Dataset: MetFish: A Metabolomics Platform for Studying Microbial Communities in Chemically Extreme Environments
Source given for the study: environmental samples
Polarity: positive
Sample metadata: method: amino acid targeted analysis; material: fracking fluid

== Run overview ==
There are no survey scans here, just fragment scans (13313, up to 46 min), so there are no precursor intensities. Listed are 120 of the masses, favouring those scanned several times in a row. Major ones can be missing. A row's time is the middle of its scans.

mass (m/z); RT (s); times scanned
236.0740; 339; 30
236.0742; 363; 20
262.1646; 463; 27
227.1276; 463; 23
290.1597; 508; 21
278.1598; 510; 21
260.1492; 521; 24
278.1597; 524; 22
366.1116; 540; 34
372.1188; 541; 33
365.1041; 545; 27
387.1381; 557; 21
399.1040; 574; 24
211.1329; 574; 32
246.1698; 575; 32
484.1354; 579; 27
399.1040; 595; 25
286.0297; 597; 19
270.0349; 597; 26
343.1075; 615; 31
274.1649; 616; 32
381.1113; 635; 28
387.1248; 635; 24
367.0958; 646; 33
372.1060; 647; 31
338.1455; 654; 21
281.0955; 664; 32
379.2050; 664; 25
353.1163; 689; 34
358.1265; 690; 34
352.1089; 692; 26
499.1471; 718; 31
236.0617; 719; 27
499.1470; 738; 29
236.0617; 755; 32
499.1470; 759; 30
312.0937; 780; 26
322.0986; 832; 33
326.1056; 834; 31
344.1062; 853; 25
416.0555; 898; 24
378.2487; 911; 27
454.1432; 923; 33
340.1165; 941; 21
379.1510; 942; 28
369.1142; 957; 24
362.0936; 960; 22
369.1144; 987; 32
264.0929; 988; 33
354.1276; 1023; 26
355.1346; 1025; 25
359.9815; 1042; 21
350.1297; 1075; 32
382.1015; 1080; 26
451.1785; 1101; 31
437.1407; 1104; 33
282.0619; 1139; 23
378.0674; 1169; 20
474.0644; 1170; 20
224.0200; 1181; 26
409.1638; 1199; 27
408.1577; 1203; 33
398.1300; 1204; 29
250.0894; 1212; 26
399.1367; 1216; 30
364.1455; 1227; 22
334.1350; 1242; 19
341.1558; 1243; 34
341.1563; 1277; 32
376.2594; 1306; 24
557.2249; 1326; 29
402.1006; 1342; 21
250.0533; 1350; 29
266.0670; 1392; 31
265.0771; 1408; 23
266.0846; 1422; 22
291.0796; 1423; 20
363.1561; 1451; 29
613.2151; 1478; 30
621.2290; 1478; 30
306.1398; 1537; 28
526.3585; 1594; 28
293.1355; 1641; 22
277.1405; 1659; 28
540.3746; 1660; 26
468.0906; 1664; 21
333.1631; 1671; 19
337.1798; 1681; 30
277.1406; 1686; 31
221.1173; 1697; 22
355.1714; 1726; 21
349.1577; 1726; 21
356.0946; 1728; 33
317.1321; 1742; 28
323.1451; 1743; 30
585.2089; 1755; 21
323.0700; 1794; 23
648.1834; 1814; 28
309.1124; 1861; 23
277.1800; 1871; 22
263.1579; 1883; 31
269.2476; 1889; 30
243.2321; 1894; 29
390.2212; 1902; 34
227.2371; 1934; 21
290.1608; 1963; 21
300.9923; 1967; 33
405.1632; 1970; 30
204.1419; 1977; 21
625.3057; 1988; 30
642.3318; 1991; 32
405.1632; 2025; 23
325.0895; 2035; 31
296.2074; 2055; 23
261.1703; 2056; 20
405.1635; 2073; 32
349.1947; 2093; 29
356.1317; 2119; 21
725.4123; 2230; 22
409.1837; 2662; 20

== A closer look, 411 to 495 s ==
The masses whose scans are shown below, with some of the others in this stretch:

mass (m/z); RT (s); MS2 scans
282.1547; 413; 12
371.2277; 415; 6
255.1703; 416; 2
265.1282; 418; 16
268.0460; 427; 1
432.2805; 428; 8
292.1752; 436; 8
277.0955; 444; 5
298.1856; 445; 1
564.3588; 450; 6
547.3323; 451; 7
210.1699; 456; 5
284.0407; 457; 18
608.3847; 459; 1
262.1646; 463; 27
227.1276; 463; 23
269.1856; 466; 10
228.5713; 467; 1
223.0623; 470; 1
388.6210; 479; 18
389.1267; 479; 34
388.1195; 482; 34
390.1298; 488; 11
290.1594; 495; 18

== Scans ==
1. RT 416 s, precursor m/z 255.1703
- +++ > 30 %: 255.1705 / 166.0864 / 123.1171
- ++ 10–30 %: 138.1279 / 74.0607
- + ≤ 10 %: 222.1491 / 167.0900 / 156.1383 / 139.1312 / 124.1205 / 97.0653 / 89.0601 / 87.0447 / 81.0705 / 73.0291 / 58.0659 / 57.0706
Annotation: [M+H]+ of C13H22N2O3; best candidate, uncertain: CC1(C)CC(N2C(=O)CCC2=O)CC(C)(C)N1O. Estimated probability 0.50.
Possible structures for C13H22N2O3 [M+H]+ (probability): CC1(C)CC(N2C(=O)CCC2=O)CC(C)(C)N1O 0.50; CC1(C)CC(NC(=O)C=CC=O)CC(C)(C)N1O 0.04; other 0.46
Annotated peaks: 74.0607 C3H8NO+ (loss of C10H15NO2); 123.1171 C9H15+ (loss of C4H8N2O3); 138.1279 C9H16N+ (loss of C4H7NO3); 166.0864 C9H12NO2+ (loss of C4H11NO); 255.1705 C13H23N2O3+ (precursor)

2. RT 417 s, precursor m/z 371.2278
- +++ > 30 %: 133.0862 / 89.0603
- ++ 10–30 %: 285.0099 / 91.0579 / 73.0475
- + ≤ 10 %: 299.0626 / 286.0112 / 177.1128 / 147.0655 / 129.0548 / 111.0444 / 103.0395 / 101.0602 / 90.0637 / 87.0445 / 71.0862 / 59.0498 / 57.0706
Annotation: Likely Octaethylene glycol, OCCOCCOCCOCCOCCOCCOCCOCCO (C16H34O9, [M+H]+). Estimated probability 0.87.
Possible structures for C16H34O9 [M+H]+ (probability): Octaethylene glycol, OCCOCCOCCOCCOCCOCCOCCOCCO 0.87; other 0.13
Annotated peaks: 87.0445 C4H7O2+; 89.0603 C4H9O2+; 101.0602 C5H9O2+; 103.0395 C4H7O3+; 111.0444 C6H7O2+; 129.0548 C6H9O3+; 133.0862 C6H13O3+; 177.1128 C8H17O4+ (loss of C8H18O5)

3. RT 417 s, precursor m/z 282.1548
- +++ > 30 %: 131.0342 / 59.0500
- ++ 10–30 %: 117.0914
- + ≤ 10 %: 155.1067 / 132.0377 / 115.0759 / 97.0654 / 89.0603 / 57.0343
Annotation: C11H24NO7+; most likely C11H20O7 as [M+NH4]+. No structure assigned. Estimated probability 0.86.
Annotated peaks: 57.0343 C3H5O+; 59.0500 C3H7O+; 89.0603 C4H9O2+ (loss of C7H15NO5); 115.0759 C6H11O2+ (loss of C5H13NO5); 117.0914 C6H13O2+ (loss of C5H11NO5); 131.0342 C5H7O4+; 155.1067 C9H15O2+

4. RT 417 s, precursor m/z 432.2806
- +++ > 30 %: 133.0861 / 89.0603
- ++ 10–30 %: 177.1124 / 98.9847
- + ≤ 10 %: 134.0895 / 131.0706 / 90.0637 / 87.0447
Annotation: Likely Nonaethylene glycol, OCCOCCOCCOCCOCCOCCOCCOCCOCCO (C18H38O10, [M+NH4]+). Estimated probability 0.86.
Possible structures for C18H38O10 [M+NH4]+ (probability): Nonaethylene glycol, OCCOCCOCCOCCOCCOCCOCCOCCOCCO 0.86; other 0.14
Annotated peaks: 87.0447 C4H7O2+; 89.0603 C4H9O2+; 133.0861 C6H13O3+; 177.1124 C8H17O4+

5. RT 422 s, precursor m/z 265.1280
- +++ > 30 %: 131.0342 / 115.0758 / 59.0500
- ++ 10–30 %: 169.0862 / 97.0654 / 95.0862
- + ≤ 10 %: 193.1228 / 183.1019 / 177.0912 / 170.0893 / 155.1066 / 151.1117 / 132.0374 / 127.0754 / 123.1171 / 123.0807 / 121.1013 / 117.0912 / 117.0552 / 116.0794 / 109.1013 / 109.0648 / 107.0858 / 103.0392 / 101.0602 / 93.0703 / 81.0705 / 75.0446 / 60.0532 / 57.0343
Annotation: C11H21O7+; most likely C11H20O7 as [M+H]+. No structure assigned. Estimated probability 0.80.
Annotated peaks: 57.0343 C3H5O+; 59.0500 C3H7O+; 95.0862 C7H11+ (loss of C4H10O7); 97.0654 C6H9O+ (loss of C5H12O6); 103.0392 C4H7O3+ (loss of C7H14O4); 115.0758 C6H11O2+ (loss of C5H10O5); 117.0552 C5H9O3+ (loss of C6H12O4); 117.0912 C6H13O2+ (loss of C5H8O5); 123.1171 C9H15+ (loss of C2H6O7); 131.0342 C5H7O4+ (loss of C6H14O3); 169.0862 C9H13O3+; 183.1019 C10H15O3+

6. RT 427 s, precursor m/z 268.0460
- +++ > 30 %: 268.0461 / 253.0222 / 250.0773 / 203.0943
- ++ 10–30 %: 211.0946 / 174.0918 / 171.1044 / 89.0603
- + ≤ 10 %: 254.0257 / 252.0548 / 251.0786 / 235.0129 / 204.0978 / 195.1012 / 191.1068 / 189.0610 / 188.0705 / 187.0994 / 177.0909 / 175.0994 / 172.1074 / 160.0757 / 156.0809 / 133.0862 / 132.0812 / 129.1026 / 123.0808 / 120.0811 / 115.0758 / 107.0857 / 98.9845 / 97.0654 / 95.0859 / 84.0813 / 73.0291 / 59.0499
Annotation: Fragments with one fitting formula: 73.0291 C3H5O2+. No formula scored well. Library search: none.

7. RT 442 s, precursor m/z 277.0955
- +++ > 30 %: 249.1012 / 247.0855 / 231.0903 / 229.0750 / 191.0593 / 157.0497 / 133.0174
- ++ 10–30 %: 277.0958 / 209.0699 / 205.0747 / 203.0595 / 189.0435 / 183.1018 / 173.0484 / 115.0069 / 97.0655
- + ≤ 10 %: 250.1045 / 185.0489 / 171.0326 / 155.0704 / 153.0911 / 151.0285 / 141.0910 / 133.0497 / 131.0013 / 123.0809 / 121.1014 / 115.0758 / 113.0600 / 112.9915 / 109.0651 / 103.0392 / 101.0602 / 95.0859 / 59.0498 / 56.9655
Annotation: Mass differences fit CO to 249.1012, CH2O to 247.0855, CH2O2 to 231.0903. Fragments with one fitting formula: 123.0809 C8H11O+, 121.1014 C9H13+, 115.0758 C6H11O2+, 113.0600 C6H9O2+, 101.0602 C5H9O2+, 97.0655 C6H9O+, 95.0859 C7H11+. No formula scored well. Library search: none.

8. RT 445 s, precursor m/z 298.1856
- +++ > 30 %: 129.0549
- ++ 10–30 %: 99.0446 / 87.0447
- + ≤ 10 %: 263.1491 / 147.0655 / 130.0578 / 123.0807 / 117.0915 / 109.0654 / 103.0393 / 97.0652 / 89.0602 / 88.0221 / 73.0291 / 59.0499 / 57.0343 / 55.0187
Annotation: Fragments with one fitting formula: 99.0446 C5H7O2+, 87.0447 C4H7O2+. Candidate ion formulas, none certain: C12H28NO7+ 0.29. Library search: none.

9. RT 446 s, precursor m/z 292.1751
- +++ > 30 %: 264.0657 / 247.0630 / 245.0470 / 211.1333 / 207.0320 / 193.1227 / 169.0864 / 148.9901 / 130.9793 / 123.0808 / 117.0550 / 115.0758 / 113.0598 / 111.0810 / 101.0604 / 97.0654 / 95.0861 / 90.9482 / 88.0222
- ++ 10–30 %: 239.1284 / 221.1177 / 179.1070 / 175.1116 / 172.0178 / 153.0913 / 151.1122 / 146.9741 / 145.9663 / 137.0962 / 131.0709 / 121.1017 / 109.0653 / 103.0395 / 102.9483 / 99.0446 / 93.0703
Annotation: Fragments with one fitting formula: 151.1122 C10H15O+, 131.0709 C6H11O3+, 123.0808 C8H11O+, 121.1017 C9H13+, 117.0550 C5H9O3+, 115.0758 C6H11O2+, 113.0598 C6H9O2+, 111.0810 C7H11O+, 109.0653 C7H9O+, 103.0395 C4H7O3+, 101.0604 C5H9O2+, 99.0446 C5H7O2+, 97.0654 C6H9O+, 95.0861 C7H11+, 93.0703 C7H9+. No formula scored well. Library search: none.

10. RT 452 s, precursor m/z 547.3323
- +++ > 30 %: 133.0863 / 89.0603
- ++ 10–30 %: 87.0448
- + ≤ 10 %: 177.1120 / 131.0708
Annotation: Likely dodecaethylene glycol, OCCOCCOCCOCCOCCOCCOCCOCCOCCOCCOCCOCCO (C24H50O13, [M+H]+). Estimated probability 0.84.
Possible structures for C24H50O13 [M+H]+ (probability): dodecaethylene glycol, OCCOCCOCCOCCOCCOCCOCCOCCOCCOCCOCCOCCO 0.84; other 0.16
Annotated peaks: 87.0448 C4H7O2+; 89.0603 C4H9O2+; 133.0863 C6H13O3+

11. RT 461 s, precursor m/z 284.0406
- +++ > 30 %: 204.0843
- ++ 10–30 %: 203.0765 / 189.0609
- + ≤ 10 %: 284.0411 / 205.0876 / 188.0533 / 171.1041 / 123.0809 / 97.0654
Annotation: Best ion formula, uncertain: C12H14NO3S2+. Estimated probability 0.64.
Possible structures for C12H13NO3S2 [M+H]+ (probability): CN(C)c1cccc2c(SS(=O)(=O)O)cccc12 (in silico) 0.17; other 0.83
Annotated peaks: 189.0609 C11H11NS+•; 203.0765 C12H13NS+•; 204.0843 C12H14NS+ (loss of SO3); 284.0411 C12H14NO3S2+ (precursor)

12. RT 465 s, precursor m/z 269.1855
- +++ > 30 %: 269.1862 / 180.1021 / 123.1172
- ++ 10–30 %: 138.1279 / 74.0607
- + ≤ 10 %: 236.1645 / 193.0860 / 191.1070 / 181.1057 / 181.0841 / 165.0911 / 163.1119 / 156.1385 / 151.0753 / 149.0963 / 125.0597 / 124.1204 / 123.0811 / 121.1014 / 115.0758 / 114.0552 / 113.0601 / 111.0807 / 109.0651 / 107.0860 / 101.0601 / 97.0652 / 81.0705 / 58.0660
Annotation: Fragments with one fitting formula: 138.1279 C9H16N+, 123.1172 C9H15+, 123.0811 C8H11O+, 74.0607 C3H8NO+. Candidate ion formulas, none certain: C14H25N2O3+ 0.14. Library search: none.

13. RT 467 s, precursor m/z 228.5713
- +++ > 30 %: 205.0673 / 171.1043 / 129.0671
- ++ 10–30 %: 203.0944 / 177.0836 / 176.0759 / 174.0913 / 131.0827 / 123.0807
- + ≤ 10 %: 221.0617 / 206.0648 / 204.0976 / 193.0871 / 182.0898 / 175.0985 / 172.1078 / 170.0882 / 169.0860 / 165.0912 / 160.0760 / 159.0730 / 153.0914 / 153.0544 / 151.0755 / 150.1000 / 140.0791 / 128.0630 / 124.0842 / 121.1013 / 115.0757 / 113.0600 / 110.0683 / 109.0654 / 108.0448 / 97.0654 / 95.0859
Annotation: No formula scored well. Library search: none.

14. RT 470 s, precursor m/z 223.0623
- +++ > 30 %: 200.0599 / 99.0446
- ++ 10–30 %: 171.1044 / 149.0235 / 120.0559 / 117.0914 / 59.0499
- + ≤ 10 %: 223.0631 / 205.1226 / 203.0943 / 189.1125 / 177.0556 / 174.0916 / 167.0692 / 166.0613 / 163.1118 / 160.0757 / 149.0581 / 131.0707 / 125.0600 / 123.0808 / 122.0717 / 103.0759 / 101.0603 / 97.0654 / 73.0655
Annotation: Fragments with one fitting formula: 131.0707 C6H11O3+, 125.0600 C7H9O2+, 117.0914 C6H13O2+, 99.0446 C5H7O2+. No formula scored well. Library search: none.

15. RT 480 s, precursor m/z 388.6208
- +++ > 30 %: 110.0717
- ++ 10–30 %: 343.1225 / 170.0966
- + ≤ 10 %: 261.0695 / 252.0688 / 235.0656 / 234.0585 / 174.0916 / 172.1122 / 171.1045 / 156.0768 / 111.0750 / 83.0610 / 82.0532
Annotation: Fragments with one fitting formula: 174.0916 C11H12NO+, 110.0717 C5H8N3+, 83.0610 C4H7N2+. No formula scored well. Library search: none.

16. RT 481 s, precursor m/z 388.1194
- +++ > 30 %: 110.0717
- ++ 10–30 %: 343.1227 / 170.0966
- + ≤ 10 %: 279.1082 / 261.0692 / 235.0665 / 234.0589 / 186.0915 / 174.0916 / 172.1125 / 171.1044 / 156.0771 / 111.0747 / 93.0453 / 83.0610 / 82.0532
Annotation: Fragments with one fitting formula: 110.0717 C5H8N3+, 83.0610 C4H7N2+. Candidate ion formulas, none certain: C17H24Cl2N3O3+ 0.10. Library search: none.

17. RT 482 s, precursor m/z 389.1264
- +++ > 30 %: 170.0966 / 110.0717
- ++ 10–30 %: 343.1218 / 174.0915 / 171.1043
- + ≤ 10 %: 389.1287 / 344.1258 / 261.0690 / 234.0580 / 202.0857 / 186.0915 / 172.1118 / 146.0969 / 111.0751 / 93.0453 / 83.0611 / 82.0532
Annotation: Likely CN(C)c1cccc2c(S(=O)(=O)NC(Cc3cnc[nH]3)C(=O)O)cccc12 (C18H20N4O4S, [M+H]+). Estimated probability 0.72.
Possible structures for C18H20N4O4S [M+H]+ (probability): CN(C)c1cccc2c(S(=O)(=O)NC(Cc3cnc[nH]3)C(=O)O)cccc12 0.72; other 0.28
Annotated peaks: 83.0611 C4H7N2+; 110.0717 C5H8N3+ histidine immonium; 174.0915 C11H12NO+; 389.1287 C18H21N4O4S+ (precursor)

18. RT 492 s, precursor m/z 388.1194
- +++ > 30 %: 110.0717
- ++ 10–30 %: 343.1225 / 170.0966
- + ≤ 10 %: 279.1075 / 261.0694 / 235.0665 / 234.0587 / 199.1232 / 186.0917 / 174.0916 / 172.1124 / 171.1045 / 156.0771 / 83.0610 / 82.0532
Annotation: Fragments with one fitting formula: 174.0916 C11H12NO+, 110.0717 C5H8N3+. Candidate ion formulas, none certain: C17H24Cl2N3O3+ 0.10. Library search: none.

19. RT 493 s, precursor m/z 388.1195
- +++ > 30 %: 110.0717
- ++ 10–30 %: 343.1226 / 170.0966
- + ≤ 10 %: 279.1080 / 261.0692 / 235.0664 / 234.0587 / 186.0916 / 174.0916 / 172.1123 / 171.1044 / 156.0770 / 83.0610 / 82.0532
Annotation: Fragments with one fitting formula: 110.0717 C5H8N3+, 83.0610 C4H7N2+. No formula scored well. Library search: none.

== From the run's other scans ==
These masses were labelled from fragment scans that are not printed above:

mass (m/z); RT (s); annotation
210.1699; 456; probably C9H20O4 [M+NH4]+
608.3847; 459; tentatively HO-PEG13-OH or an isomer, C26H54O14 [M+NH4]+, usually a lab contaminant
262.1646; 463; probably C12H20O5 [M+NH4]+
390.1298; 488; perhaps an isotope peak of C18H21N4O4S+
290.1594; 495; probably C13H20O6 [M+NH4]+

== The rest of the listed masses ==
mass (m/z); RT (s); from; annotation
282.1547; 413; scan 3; probably C11H20O7 [M+NH4]+
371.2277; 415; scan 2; likely Octaethylene glycol, C16H34O9 [M+H]+, usually a lab contaminant
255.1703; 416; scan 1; tentatively CC1(C)CC(N2C(=O)CCC2=O)CC(C)(C)N1O, C13H22N2O3 [M+H]+
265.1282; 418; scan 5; probably C11H20O7 [M+H]+
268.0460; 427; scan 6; unlabelled
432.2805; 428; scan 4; likely Nonaethylene glycol, C18H38O10 [M+NH4]+, usually a lab contaminant
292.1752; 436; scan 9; unlabelled
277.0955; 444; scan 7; unlabelled
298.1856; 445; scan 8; unlabelled
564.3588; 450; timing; probably [M+NH4]+ of the molecule that gives 547.3323 (likely dodecaethylene glycol), usually a lab contaminant
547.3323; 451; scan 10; likely dodecaethylene glycol, C24H50O13 [M+H]+, usually a lab contaminant
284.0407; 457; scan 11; tentatively C12H14NO3S2+
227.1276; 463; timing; probably [M+H-H2O]+ of the molecule that gives 262.1646 (C12H20O5)
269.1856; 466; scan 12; unlabelled
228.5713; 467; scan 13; unlabelled
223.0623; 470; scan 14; unlabelled
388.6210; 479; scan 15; unlabelled
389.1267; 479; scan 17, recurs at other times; likely CN(C)c1cccc2c(S(=O)(=O)NC(Cc3cnc[nH]3)C(=O)O)cccc12, C18H20N4O4S [M+H]+ (perhaps background, or a peak's tail)
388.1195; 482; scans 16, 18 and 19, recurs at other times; unlabelled (perhaps background, or a peak's tail)

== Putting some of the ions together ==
- At 451 s, 2 masses probably come from one molecule, likely dodecaethylene glycol (C24H50O13), usually a lab contaminant: 547.3323 [M+H]+ and 564.3588 [M+NH4]+.
- At 463 s, 2 masses probably come from one molecule, C12H20O5: 262.1646 [M+NH4]+ and 227.1276 [M+H-H2O]+.